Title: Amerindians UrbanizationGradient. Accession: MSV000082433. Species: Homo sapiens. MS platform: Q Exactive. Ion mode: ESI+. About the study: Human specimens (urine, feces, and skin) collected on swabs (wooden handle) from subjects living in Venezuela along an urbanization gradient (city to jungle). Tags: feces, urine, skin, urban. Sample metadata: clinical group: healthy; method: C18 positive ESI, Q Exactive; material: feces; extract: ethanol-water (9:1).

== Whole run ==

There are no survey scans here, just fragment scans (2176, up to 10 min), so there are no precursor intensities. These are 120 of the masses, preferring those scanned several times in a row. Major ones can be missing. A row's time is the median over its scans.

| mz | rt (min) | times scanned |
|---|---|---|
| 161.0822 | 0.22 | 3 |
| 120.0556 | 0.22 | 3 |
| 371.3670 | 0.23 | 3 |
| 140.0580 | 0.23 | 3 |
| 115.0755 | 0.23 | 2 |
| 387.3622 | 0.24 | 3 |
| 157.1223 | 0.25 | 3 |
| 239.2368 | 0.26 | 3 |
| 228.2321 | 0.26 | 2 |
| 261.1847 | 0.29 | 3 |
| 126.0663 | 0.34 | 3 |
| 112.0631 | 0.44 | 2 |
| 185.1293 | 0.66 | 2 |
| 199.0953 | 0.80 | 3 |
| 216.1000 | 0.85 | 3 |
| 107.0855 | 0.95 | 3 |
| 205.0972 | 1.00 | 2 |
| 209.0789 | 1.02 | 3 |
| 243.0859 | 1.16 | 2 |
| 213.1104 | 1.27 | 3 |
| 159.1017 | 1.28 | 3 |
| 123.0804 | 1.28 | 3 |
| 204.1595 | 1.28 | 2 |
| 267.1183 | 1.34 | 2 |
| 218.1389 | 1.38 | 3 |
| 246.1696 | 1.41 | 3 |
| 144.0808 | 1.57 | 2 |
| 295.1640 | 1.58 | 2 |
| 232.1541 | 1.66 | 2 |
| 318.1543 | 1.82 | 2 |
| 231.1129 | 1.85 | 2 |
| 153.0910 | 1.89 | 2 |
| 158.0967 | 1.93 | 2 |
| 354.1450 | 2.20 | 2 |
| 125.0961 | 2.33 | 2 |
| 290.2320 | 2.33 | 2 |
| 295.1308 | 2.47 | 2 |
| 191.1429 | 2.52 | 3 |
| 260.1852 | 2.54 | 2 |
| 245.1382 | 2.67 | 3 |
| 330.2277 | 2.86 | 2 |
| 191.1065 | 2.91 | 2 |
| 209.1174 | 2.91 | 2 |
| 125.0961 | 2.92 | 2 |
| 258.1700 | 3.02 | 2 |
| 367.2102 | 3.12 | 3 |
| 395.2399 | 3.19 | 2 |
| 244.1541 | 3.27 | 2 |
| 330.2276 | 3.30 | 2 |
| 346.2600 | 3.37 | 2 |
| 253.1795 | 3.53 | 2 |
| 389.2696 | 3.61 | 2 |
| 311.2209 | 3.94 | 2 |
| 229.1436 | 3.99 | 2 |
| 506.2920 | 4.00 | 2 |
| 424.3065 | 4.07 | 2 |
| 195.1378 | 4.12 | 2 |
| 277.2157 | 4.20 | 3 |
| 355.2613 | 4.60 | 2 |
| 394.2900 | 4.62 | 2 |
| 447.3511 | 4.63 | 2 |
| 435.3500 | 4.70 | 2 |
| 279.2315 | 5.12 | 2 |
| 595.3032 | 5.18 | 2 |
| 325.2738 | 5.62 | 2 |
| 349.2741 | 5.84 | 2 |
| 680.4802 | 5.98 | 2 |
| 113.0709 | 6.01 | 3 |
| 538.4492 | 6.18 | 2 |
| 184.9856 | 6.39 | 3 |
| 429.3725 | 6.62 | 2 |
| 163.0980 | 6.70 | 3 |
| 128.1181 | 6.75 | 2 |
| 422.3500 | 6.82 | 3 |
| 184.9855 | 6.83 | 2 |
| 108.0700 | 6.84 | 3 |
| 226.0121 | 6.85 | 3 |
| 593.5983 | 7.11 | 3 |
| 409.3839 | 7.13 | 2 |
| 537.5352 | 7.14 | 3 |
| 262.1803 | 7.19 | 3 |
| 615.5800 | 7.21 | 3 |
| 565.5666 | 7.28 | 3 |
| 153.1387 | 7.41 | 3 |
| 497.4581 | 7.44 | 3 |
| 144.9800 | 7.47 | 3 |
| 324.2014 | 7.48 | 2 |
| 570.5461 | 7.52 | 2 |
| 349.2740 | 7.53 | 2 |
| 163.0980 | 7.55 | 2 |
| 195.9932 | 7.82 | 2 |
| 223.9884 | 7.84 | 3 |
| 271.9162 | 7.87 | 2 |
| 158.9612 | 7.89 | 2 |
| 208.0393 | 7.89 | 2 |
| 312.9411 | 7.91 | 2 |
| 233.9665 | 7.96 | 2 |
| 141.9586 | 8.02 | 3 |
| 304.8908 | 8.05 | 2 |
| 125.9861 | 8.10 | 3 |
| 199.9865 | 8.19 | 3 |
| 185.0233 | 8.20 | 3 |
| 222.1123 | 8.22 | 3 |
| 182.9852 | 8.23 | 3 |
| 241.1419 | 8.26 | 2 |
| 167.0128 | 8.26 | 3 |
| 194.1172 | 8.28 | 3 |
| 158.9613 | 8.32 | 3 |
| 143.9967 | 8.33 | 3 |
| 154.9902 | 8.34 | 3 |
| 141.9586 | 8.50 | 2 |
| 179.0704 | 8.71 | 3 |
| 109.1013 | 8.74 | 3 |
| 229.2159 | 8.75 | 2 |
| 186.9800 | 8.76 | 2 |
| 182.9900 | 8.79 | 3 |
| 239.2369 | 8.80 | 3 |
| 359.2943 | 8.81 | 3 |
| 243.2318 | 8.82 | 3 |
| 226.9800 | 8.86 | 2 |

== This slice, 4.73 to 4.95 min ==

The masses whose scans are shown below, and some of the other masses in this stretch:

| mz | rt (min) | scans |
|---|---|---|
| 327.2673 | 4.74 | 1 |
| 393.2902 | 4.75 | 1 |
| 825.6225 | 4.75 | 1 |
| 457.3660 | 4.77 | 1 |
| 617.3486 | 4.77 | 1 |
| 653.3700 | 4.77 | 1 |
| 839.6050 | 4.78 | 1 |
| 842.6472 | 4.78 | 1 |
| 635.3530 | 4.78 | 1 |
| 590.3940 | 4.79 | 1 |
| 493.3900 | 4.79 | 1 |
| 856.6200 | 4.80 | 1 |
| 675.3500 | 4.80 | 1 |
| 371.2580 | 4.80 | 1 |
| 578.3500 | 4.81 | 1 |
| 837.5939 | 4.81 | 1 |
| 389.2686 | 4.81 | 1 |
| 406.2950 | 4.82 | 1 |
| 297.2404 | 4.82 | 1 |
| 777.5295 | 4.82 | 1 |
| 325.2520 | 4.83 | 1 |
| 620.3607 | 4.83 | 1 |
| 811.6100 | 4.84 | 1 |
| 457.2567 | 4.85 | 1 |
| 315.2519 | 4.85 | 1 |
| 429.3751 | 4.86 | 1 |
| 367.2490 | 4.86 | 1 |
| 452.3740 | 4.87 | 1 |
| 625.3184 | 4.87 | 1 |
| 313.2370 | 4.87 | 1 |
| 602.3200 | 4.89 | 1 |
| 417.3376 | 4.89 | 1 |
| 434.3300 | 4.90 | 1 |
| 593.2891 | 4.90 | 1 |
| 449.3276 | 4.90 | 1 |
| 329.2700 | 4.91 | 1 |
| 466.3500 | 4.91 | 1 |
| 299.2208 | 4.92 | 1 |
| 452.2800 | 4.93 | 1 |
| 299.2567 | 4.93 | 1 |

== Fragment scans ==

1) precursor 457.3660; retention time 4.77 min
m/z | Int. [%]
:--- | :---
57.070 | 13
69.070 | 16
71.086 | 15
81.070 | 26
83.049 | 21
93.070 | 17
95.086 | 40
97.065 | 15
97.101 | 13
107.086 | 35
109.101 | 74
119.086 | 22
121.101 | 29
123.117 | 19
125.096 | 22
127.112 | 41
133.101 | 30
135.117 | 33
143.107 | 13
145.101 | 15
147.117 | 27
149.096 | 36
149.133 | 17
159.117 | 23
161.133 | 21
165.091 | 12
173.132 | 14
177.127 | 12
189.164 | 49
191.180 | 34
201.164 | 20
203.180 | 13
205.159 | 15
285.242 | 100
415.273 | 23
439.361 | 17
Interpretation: Level 3: related to the [M+H]+ ion of Uvaol, CC1CCC2(CO)CCC3(C)C(=CCC4C5(C)CCC(O)C(C)(C)C5CCC43C)C2C1C, with +O -H2 (+13.9793 Da). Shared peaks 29, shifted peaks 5. Likely C30H48O3, observed as [M+H]+. The formula is firmer than the structure.
Fragment ions:
  m/z 205.159 C14H21O+
  m/z 203.180 C15H23+
  m/z 201.164 C15H21+
  m/z 191.180 C14H23+
  m/z 189.164 C14H21+
  m/z 177.127 C12H17O+
  m/z 173.132 C13H17+
  m/z 165.091 C10H13O2+
  m/z 161.133 C12H17+
  m/z 159.117 C12H15+
  m/z 149.133 C11H17+
  m/z 149.096 C10H13O+
  m/z 147.117 C11H15+
  m/z 145.101 C11H13+
  m/z 123.117 C9H15+
  m/z 119.086 C9H11+
  m/z 109.101 C8H13+
  m/z 107.086 C8H11+
  m/z 97.101 C7H13+
  m/z 97.065 C6H9O+
  m/z 95.086 C7H11+
  m/z 93.070 C7H9+
  m/z 83.049 C5H7O+
  m/z 81.070 C6H9+
  m/z 69.070 C5H9+
  m/z 57.070 C4H9+

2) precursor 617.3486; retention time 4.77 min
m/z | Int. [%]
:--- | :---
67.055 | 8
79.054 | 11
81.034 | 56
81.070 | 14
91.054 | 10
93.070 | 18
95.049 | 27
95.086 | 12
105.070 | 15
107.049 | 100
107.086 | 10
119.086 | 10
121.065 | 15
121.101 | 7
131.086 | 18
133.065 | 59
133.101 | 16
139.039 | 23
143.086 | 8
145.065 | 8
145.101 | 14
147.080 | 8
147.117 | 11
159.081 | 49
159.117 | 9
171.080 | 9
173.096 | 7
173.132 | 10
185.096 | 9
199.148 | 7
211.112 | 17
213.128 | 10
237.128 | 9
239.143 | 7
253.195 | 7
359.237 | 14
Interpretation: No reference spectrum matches. Formula candidates: C38H49O7+, score 0.13. Small ions: 173.132 C13H17+, 159.117 C12H15+, 147.117 C11H15+, 145.101 C11H13+, 143.086 C11H11+, 131.086 C10H11+, 119.086 C9H11+, 107.086 C8H11+, 105.070 C8H9+, 95.086 C7H11+, 93.070 C7H9+, 91.054 C7H7+, 81.070 C6H9+, 79.054 C6H7+, 67.055 C5H7+.

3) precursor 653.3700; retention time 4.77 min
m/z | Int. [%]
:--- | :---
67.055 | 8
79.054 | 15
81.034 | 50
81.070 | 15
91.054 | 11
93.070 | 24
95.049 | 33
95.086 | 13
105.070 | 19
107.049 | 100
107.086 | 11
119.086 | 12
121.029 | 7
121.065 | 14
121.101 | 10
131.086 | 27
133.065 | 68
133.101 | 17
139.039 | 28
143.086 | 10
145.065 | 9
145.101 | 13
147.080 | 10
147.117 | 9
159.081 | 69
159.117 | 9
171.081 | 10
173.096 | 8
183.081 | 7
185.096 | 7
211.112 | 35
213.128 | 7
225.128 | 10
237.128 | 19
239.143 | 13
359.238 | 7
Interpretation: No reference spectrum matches. Formula candidates: C38H53O9+, score 0.16. Small ions: 159.117 C12H15+, 147.117 C11H15+, 145.101 C11H13+, 143.086 C11H11+, 131.086 C10H11+, 119.086 C9H11+, 107.086 C8H11+, 105.070 C8H9+, 95.086 C7H11+, 93.070 C7H9+, 91.054 C7H7+, 81.070 C6H9+, 79.054 C6H7+, 67.055 C5H7+.

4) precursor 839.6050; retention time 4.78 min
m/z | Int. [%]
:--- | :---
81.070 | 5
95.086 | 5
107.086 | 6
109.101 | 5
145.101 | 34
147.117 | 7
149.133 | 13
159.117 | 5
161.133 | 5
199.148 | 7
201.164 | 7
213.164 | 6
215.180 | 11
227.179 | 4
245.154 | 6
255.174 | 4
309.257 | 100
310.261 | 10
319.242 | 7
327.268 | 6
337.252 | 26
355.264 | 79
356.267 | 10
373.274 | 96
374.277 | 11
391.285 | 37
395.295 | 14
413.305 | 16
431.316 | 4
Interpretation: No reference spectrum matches. No formula scored well. Small ions: 161.133 C12H17+, 159.117 C12H15+, 149.133 C11H17+, 147.117 C11H15+, 145.101 C11H13+, 109.101 C8H13+, 107.086 C8H11+, 95.086 C7H11+, 81.070 C6H9+.

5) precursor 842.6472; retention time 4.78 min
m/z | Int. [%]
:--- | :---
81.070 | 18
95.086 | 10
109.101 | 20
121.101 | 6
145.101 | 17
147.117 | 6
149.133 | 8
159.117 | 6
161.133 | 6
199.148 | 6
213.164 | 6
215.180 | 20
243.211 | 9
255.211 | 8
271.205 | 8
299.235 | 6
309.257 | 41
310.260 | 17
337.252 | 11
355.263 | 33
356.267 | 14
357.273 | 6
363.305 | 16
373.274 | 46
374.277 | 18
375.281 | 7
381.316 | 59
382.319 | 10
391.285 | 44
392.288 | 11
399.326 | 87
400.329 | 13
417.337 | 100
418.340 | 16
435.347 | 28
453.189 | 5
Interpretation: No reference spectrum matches. No formula scored well. Small ions: 161.133 C12H17+, 159.117 C12H15+, 149.133 C11H17+, 147.117 C11H15+, 145.101 C11H13+, 109.101 C8H13+, 95.086 C7H11+, 81.070 C6H9+.

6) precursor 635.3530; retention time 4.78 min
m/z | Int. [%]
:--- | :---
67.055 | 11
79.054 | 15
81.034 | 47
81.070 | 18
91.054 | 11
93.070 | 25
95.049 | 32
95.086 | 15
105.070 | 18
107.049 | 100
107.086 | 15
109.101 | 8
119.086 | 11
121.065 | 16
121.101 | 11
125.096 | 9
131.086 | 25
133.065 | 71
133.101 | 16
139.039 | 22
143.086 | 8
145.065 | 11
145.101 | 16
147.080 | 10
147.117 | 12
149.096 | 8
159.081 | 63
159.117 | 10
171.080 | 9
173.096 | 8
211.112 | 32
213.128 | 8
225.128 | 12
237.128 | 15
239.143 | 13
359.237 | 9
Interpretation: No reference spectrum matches. No formula scored well. Small ions: 159.117 C12H15+, 147.117 C11H15+, 145.101 C11H13+, 143.086 C11H11+, 131.086 C10H11+, 119.086 C9H11+, 109.101 C8H13+, 107.086 C8H11+, 105.070 C8H9+, 95.086 C7H11+, 93.070 C7H9+, 91.054 C7H7+, 81.070 C6H9+, 79.054 C6H7+, 67.055 C5H7+.

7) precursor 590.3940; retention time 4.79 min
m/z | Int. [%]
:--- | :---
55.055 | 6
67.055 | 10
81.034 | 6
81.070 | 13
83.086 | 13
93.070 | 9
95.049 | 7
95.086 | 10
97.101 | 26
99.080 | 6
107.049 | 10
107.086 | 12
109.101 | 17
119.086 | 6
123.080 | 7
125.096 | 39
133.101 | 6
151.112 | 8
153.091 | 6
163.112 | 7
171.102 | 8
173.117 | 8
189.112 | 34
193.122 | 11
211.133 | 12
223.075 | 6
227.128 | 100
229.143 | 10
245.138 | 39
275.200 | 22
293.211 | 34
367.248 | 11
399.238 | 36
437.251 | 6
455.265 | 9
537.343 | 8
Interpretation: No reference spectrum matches. No formula scored well. Small ions: 119.086 C9H11+, 109.101 C8H13+, 107.086 C8H11+, 97.101 C7H13+, 95.086 C7H11+, 93.070 C7H9+, 83.086 C6H11+, 81.070 C6H9+, 67.055 C5H7+, 55.055 C4H7+.

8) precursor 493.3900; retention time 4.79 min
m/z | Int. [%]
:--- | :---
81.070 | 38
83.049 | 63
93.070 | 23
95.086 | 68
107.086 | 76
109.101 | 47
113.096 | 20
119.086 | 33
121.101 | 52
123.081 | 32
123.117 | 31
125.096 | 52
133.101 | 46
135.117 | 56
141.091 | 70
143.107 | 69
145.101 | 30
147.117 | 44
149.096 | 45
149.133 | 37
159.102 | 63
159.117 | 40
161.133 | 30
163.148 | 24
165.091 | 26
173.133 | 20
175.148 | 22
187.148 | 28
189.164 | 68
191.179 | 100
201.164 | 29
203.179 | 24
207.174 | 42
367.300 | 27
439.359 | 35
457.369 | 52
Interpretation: Best ion formula, uncertain: C30H53O5+. (p = 0.56).
Fragment ions:
  m/z 457.369 C30H49O3+
  m/z 439.359 C30H47O2+
  m/z 207.174 C14H23O+
  m/z 203.179 C15H23+
  m/z 201.164 C15H21+
  m/z 191.179 C14H23+
  m/z 189.164 C14H21+
  m/z 187.148 C14H19+
  m/z 175.148 C13H19+
  m/z 173.133 C13H17+
  m/z 165.091 C10H13O2+
  m/z 163.148 C12H19+
  m/z 161.133 C12H17+
  m/z 159.117 C12H15+
  m/z 159.102 C8H15O3+
  m/z 149.133 C11H17+
  m/z 149.096 C10H13O+
  m/z 147.117 C11H15+
  m/z 145.101 C11H13+
  m/z 143.107 C8H15O2+
  m/z 141.091 C8H13O2+
  m/z 123.117 C9H15+
  m/z 123.081 C8H11O+
  m/z 119.086 C9H11+
  m/z 113.096 C7H13O+
  m/z 109.101 C8H13+
  m/z 107.086 C8H11+
  m/z 95.086 C7H11+
  m/z 93.070 C7H9+
  m/z 83.049 C5H7O+
  m/z 81.070 C6H9+

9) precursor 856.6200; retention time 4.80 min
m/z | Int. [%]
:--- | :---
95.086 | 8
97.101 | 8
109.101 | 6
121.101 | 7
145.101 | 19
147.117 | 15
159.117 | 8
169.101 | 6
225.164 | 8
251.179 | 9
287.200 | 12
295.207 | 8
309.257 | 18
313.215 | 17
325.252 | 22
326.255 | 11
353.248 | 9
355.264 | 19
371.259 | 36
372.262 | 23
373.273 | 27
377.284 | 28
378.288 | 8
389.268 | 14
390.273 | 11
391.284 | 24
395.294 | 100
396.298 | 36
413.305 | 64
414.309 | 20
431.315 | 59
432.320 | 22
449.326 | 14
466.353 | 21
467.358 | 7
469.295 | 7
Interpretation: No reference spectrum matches. No formula scored well. Small ions: 169.101 C13H13+, 159.117 C12H15+, 147.117 C11H15+, 145.101 C11H13+, 109.101 C8H13+, 97.101 C7H13+, 95.086 C7H11+.

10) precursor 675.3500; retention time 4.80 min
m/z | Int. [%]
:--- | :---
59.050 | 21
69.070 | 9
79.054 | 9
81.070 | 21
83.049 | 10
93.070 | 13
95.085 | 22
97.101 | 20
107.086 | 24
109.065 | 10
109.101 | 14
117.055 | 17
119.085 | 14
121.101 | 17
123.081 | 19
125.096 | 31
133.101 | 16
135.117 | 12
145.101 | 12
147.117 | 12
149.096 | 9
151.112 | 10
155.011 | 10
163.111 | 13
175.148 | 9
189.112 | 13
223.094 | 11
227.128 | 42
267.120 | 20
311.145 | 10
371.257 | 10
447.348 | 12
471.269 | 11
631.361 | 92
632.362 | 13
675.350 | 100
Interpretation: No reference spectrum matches. No formula scored well. Precursor loses CO2 to 631.361. Small ions: 147.117 C11H15+, 145.101 C11H13+, 119.085 C9H11+, 117.055 C5H9O3+, 109.101 C8H13+, 107.086 C8H11+, 97.101 C7H13+, 95.085 C7H11+, 93.070 C7H9+, 81.070 C6H9+, 79.054 C6H7+, 69.070 C5H9+, 59.050 C3H7O+.

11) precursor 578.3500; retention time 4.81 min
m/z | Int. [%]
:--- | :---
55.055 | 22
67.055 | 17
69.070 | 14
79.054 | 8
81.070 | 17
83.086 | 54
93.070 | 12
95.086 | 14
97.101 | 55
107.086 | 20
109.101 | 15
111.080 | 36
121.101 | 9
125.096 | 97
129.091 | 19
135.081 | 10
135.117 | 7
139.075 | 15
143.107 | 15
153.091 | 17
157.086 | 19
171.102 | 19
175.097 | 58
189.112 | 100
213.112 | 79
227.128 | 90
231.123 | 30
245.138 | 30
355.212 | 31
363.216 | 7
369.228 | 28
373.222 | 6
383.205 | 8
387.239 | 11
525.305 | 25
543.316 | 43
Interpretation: Best ion formula, uncertain: C28H52NO11+.
Fragment ions:
  m/z 543.316 C28H47O10+
  m/z 525.305 C28H45O9+
  m/z 387.239 C20H35O7+
  m/z 373.222 C19H33O7+
  m/z 369.228 C20H33O6+
  m/z 355.212 C19H31O6+
  m/z 245.138 C12H21O5+
  m/z 231.123 C11H19O5+
  m/z 227.128 C12H19O4+
  m/z 213.112 C11H17O4+
  m/z 189.112 C9H17O4+
  m/z 175.097 C8H15O4+
  m/z 171.102 C9H15O3+
  m/z 157.086 C8H13O3+
  m/z 153.091 C9H13O2+
  m/z 143.107 C8H15O2+
  m/z 139.075 C8H11O2+
  m/z 135.081 C9H11O+
  m/z 129.091 C7H13O2+
  m/z 111.080 C7H11O+
  m/z 109.101 C8H13+
  m/z 107.086 C8H11+
  m/z 97.101 C7H13+
  m/z 95.086 C7H11+
  m/z 93.070 C7H9+
  m/z 83.086 C6H11+
  m/z 81.070 C6H9+
  m/z 79.054 C6H7+
  m/z 69.070 C5H9+
  m/z 67.055 C5H7+
  m/z 55.055 C4H7+

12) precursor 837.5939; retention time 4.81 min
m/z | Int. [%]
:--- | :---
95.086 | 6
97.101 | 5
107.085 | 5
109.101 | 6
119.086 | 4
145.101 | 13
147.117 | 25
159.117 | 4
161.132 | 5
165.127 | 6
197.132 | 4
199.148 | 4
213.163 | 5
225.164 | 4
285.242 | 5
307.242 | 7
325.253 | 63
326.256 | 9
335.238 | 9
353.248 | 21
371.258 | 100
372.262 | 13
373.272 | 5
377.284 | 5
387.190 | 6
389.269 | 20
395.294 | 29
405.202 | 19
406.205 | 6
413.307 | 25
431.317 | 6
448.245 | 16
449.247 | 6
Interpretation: Best ion formula, uncertain: C51H81O9+. (p = 0.70).
Fragment ions:
  m/z 448.245 C25H36O7+•
  m/z 431.317 C27H43O4+
  m/z 413.307 C27H41O3+
  m/z 395.294 C27H39O2+
  m/z 389.269 C24H37O4+
  m/z 377.284 C27H37O+
  m/z 373.272 C24H37O3+
  m/z 371.258 C24H35O3+
  m/z 353.248 C24H33O2+
  m/z 335.238 C24H31O+
  m/z 325.253 C23H33O+
  m/z 307.242 C23H31+
  m/z 285.242 C17H33O3+
  m/z 225.164 C17H21+
  m/z 213.163 C16H21+
  m/z 199.148 C15H19+
  m/z 197.132 C15H17+
  m/z 165.127 C11H17O+
  m/z 161.132 C12H17+
  m/z 159.117 C12H15+
  m/z 147.117 C11H15+
  m/z 145.101 C11H13+
  m/z 119.086 C9H11+
  m/z 109.101 C8H13+
  m/z 107.085 C8H11+
  m/z 97.101 C7H13+
  m/z 95.086 C7H11+

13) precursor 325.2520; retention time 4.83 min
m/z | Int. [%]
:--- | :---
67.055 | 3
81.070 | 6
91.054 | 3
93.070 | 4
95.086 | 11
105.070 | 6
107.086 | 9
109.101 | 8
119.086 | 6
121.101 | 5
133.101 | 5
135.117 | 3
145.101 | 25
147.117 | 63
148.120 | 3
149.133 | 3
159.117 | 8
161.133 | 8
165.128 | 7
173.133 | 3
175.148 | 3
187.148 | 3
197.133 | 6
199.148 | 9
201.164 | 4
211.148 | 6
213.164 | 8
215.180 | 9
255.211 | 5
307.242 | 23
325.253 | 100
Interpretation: Composition C23H33O+; not identified further. (p = 0.99).
Fragment ions:
  m/z 325.253 precursor
  m/z 307.242 C23H31+
  m/z 255.211 C19H27+
  m/z 215.180 C16H23+
  m/z 213.164 C16H21+
  m/z 211.148 C16H19+
  m/z 201.164 C15H21+
  m/z 199.148 C15H19+
  m/z 197.133 C15H17+
  m/z 187.148 C14H19+
  m/z 175.148 C13H19+
  m/z 173.133 C13H17+
  m/z 165.128 C11H17O+
  m/z 161.133 C12H17+
  m/z 159.117 C12H15+
  m/z 149.133 C11H17+
  m/z 147.117 C11H15+
  m/z 145.101 C11H13+
  m/z 119.086 C9H11+
  m/z 109.101 C8H13+
  m/z 107.086 C8H11+
  m/z 105.070 C8H9+
  m/z 95.086 C7H11+
  m/z 93.070 C7H9+
  m/z 91.054 C7H7+
  m/z 81.070 C6H9+
  m/z 67.055 C5H7+

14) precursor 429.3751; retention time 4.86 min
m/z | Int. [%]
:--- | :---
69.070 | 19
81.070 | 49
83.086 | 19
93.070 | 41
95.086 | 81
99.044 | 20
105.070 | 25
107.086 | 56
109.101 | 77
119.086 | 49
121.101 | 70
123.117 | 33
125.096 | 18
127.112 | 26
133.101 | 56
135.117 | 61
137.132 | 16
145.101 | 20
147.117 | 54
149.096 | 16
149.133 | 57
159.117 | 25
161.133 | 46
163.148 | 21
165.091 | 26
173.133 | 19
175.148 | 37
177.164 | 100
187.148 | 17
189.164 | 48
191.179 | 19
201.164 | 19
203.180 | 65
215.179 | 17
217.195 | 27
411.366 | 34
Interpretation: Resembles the [M+H-H2O]+ spectrum of 24(S)-hydroxycholesterol (CC(C)C(O)CCC(C)C1CCC2C3CC=C4CC(O)CCC4(C)C3CCC12C, m/z 385.3465); the precursor differs by +C2H4O. 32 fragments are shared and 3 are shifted. Ion formula C29H49O2+. The formula is firmer than the structure.
Fragment ions:
  m/z 217.195 C16H25+
  m/z 215.179 C16H23+
  m/z 203.180 C15H23+
  m/z 201.164 C15H21+
  m/z 191.179 C14H23+
  m/z 189.164 C14H21+
  m/z 187.148 C14H19+
  m/z 177.164 C13H21+
  m/z 175.148 C13H19+
  m/z 173.133 C13H17+
  m/z 163.148 C12H19+
  m/z 161.133 C12H17+
  m/z 159.117 C12H15+
  m/z 149.133 C11H17+
  m/z 149.096 C10H13O+
  m/z 147.117 C11H15+
  m/z 145.101 C11H13+
  m/z 137.132 C10H17+
  m/z 127.112 C8H15O+
  m/z 123.117 C9H15+
  m/z 119.086 C9H11+
  m/z 109.101 C8H13+
  m/z 107.086 C8H11+
  m/z 105.070 C8H9+
  m/z 95.086 C7H11+
  m/z 93.070 C7H9+
  m/z 83.086 C6H11+
  m/z 81.070 C6H9+
  m/z 69.070 C5H9+

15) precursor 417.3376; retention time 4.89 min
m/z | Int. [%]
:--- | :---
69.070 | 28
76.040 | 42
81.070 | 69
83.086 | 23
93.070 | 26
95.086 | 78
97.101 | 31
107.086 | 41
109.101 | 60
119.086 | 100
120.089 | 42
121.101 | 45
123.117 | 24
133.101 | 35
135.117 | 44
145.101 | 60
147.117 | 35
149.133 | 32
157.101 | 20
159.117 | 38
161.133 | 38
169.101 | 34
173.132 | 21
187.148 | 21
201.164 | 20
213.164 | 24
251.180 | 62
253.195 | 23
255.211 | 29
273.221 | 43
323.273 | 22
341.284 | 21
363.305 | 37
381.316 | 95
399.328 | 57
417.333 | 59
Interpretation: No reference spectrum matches. No formula scored well. Precursor loses H2O to 399.328, 2 H2O to 381.316, 3 H2O to 363.305. Small ions: 173.132 C13H17+, 169.101 C13H13+, 161.133 C12H17+, 159.117 C12H15+, 157.101 C12H13+, 149.133 C11H17+, 147.117 C11H15+, 145.101 C11H13+, 123.117 C9H15+, 119.086 C9H11+, 109.101 C8H13+, 107.086 C8H11+, 97.101 C7H13+, 95.086 C7H11+, 93.070 C7H9+, 83.086 C6H11+, 81.070 C6H9+, 76.040 C2H6NO2+, 69.070 C5H9+.

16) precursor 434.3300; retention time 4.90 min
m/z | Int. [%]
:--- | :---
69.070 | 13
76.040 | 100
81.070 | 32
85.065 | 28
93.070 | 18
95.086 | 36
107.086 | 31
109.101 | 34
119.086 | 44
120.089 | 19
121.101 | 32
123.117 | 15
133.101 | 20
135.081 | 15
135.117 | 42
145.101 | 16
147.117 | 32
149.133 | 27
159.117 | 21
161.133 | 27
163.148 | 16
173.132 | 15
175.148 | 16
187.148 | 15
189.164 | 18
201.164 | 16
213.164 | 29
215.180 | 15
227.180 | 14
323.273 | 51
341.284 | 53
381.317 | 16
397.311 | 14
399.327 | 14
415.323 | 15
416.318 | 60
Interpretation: Level 3: C26H43NO4 | [M+H]+ | Glycolithocholic acid or isomer | CC(CCC(=O)NCC(=O)O)C1CCC2C3CCC4CC(O)CCC4(C)C3CCC12C. (Lipids and lipid-like molecules > Steroids and steroid derivatives).
Fragment ions:
  m/z 416.318 C26H42NO3+
  m/z 341.284 C24H37O+
  m/z 323.273 C24H35+
  m/z 227.180 C17H23+
  m/z 215.180 C16H23+
  m/z 213.164 C16H21+
  m/z 201.164 C15H21+
  m/z 189.164 C14H21+
  m/z 187.148 C14H19+
  m/z 175.148 C13H19+
  m/z 173.132 C13H17+
  m/z 163.148 C12H19+
  m/z 161.133 C12H17+
  m/z 159.117 C12H15+
  m/z 149.133 C11H17+
  m/z 147.117 C11H15+
  m/z 145.101 C11H13+
  m/z 123.117 C9H15+
  m/z 119.086 C9H11+
  m/z 109.101 C8H13+
  m/z 107.086 C8H11+
  m/z 95.086 C7H11+
  m/z 93.070 C7H9+
  m/z 85.065 C5H9O+
  m/z 81.070 C6H9+
  m/z 76.040 C2H6NO2+

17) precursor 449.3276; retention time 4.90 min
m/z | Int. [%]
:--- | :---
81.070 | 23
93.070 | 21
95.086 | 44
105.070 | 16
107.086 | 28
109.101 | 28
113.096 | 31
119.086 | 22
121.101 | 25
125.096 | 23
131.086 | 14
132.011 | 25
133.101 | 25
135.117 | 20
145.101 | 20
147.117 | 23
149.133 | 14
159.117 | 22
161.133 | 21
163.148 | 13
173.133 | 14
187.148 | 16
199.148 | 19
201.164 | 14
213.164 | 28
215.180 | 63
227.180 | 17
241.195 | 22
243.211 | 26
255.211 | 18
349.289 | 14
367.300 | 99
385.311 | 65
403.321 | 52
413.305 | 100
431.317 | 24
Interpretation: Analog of 12-Ketolithocholic acid (CC(CCC(=O)O)C1CCC2C3CCC4CC(O)CCC4(C)C3CC(=O)C12C); mass difference +58.0419, +C3H6O. 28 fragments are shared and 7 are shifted. So [M+H]+ of C27H44O5. Treat the relationship as a lead only.
Fragment ions:
  m/z 431.317 C27H43O4+
  m/z 413.305 C27H41O3+
  m/z 385.311 C26H41O2+
  m/z 367.300 C26H39O+
  m/z 241.195 C18H25+
  m/z 227.180 C17H23+
  m/z 215.180 C16H23+
  m/z 213.164 C16H21+
  m/z 201.164 C15H21+
  m/z 199.148 C15H19+
  m/z 187.148 C14H19+
  m/z 173.133 C13H17+
  m/z 163.148 C12H19+
  m/z 161.133 C12H17+
  m/z 159.117 C12H15+
  m/z 149.133 C11H17+
  m/z 147.117 C11H15+
  m/z 145.101 C11H13+
  m/z 131.086 C10H11+
  m/z 119.086 C9H11+
  m/z 109.101 C8H13+
  m/z 107.086 C8H11+
  m/z 105.070 C8H9+
  m/z 95.086 C7H11+
  m/z 93.070 C7H9+
  m/z 81.070 C6H9+

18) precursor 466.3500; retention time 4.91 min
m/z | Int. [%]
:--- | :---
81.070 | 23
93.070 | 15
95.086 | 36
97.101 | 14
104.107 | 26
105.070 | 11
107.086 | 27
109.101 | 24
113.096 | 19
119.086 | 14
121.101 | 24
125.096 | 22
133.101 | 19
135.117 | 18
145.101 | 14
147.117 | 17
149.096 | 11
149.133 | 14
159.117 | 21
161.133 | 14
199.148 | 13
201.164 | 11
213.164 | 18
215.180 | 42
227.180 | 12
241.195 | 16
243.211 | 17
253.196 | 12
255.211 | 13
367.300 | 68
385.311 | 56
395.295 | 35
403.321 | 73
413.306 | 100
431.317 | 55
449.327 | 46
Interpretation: Composition C27H48NO5+; not identified further. (p = 0.99). Likely class: Steroids and steroid derivatives.
Fragment ions:
  m/z 449.327 C27H45O5+
  m/z 431.317 C27H43O4+
  m/z 413.306 C27H41O3+
  m/z 403.321 C26H43O3+
  m/z 395.295 C27H39O2+
  m/z 385.311 C26H41O2+
  m/z 367.300 C26H39O+
  m/z 255.211 C19H27+
  m/z 253.196 C19H25+
  m/z 243.211 C18H27+
  m/z 241.195 C18H25+
  m/z 227.180 C17H23+
  m/z 215.180 C16H23+
  m/z 213.164 C16H21+
  m/z 201.164 C15H21+
  m/z 199.148 C15H19+
  m/z 161.133 C12H17+
  m/z 159.117 C12H15+
  m/z 149.133 C11H17+
  m/z 149.096 C10H13O+
  m/z 147.117 C11H15+
  m/z 145.101 C11H13+
  m/z 119.086 C9H11+
  m/z 113.096 C7H13O+
  m/z 109.101 C8H13+
  m/z 107.086 C8H11+
  m/z 105.070 C8H9+
  m/z 97.101 C7H13+
  m/z 95.086 C7H11+
  m/z 93.070 C7H9+
  m/z 81.070 C6H9+

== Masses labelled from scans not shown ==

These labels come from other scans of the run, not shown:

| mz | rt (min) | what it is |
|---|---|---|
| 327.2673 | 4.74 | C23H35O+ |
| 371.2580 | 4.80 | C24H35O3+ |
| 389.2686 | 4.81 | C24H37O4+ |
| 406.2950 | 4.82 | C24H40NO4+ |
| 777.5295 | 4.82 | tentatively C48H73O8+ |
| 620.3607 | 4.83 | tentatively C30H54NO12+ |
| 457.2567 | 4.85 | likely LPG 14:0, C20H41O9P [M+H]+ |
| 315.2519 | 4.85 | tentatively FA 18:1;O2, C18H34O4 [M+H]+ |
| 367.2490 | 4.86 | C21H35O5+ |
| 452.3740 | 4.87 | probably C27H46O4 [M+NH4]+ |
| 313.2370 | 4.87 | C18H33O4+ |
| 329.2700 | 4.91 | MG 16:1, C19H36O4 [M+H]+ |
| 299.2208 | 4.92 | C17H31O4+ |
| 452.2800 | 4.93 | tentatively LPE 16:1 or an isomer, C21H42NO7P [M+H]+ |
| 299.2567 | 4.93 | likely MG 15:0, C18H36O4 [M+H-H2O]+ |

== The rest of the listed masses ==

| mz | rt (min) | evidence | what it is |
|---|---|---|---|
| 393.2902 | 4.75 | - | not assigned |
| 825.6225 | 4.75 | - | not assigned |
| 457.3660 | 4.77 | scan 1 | probably C30H48O3 [M+H]+ |
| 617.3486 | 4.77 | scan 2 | not assigned |
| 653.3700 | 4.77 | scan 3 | not assigned |
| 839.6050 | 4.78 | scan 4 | not assigned |
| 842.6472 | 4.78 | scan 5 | not assigned |
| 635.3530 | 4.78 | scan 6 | not assigned |
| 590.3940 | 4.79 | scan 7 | not assigned |
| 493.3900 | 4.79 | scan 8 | tentatively C30H53O5+ |
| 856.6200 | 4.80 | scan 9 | not assigned |
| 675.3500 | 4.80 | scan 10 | not assigned |
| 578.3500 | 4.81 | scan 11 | tentatively C28H52NO11+ |
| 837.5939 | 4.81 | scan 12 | tentatively C51H81O9+ |
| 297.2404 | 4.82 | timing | probably [M+H-H2O]+ of the molecule that gives 315.2519 (tentatively FA 18:1;O2) |
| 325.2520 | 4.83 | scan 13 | C23H33O+ |
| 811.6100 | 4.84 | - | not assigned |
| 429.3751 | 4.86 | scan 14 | C29H49O2+ |
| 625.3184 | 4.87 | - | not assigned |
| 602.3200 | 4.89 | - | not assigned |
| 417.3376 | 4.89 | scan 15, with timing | probably [M+H-H2O]+ of the molecule that gives 452.3740 (C27H46O4) |
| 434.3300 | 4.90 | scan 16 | tentatively Glycolithocholic acid or an isomer, C26H43NO4 [M+H]+ |
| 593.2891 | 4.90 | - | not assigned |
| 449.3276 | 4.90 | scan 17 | probably C27H44O5 [M+H]+ |
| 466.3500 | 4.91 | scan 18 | C27H48NO5+ |

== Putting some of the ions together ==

- At 4.85 min, 2 masses probably come from one molecule, tentatively FA 18:1;O2 (C18H34O4): 315.2519 [M+H]+ and 297.2404 [M+H-H2O]+.
- At 4.87 min, 2 masses probably come from one molecule, C27H46O4: 452.3740 [M+NH4]+ and 417.3376 [M+H-H2O]+.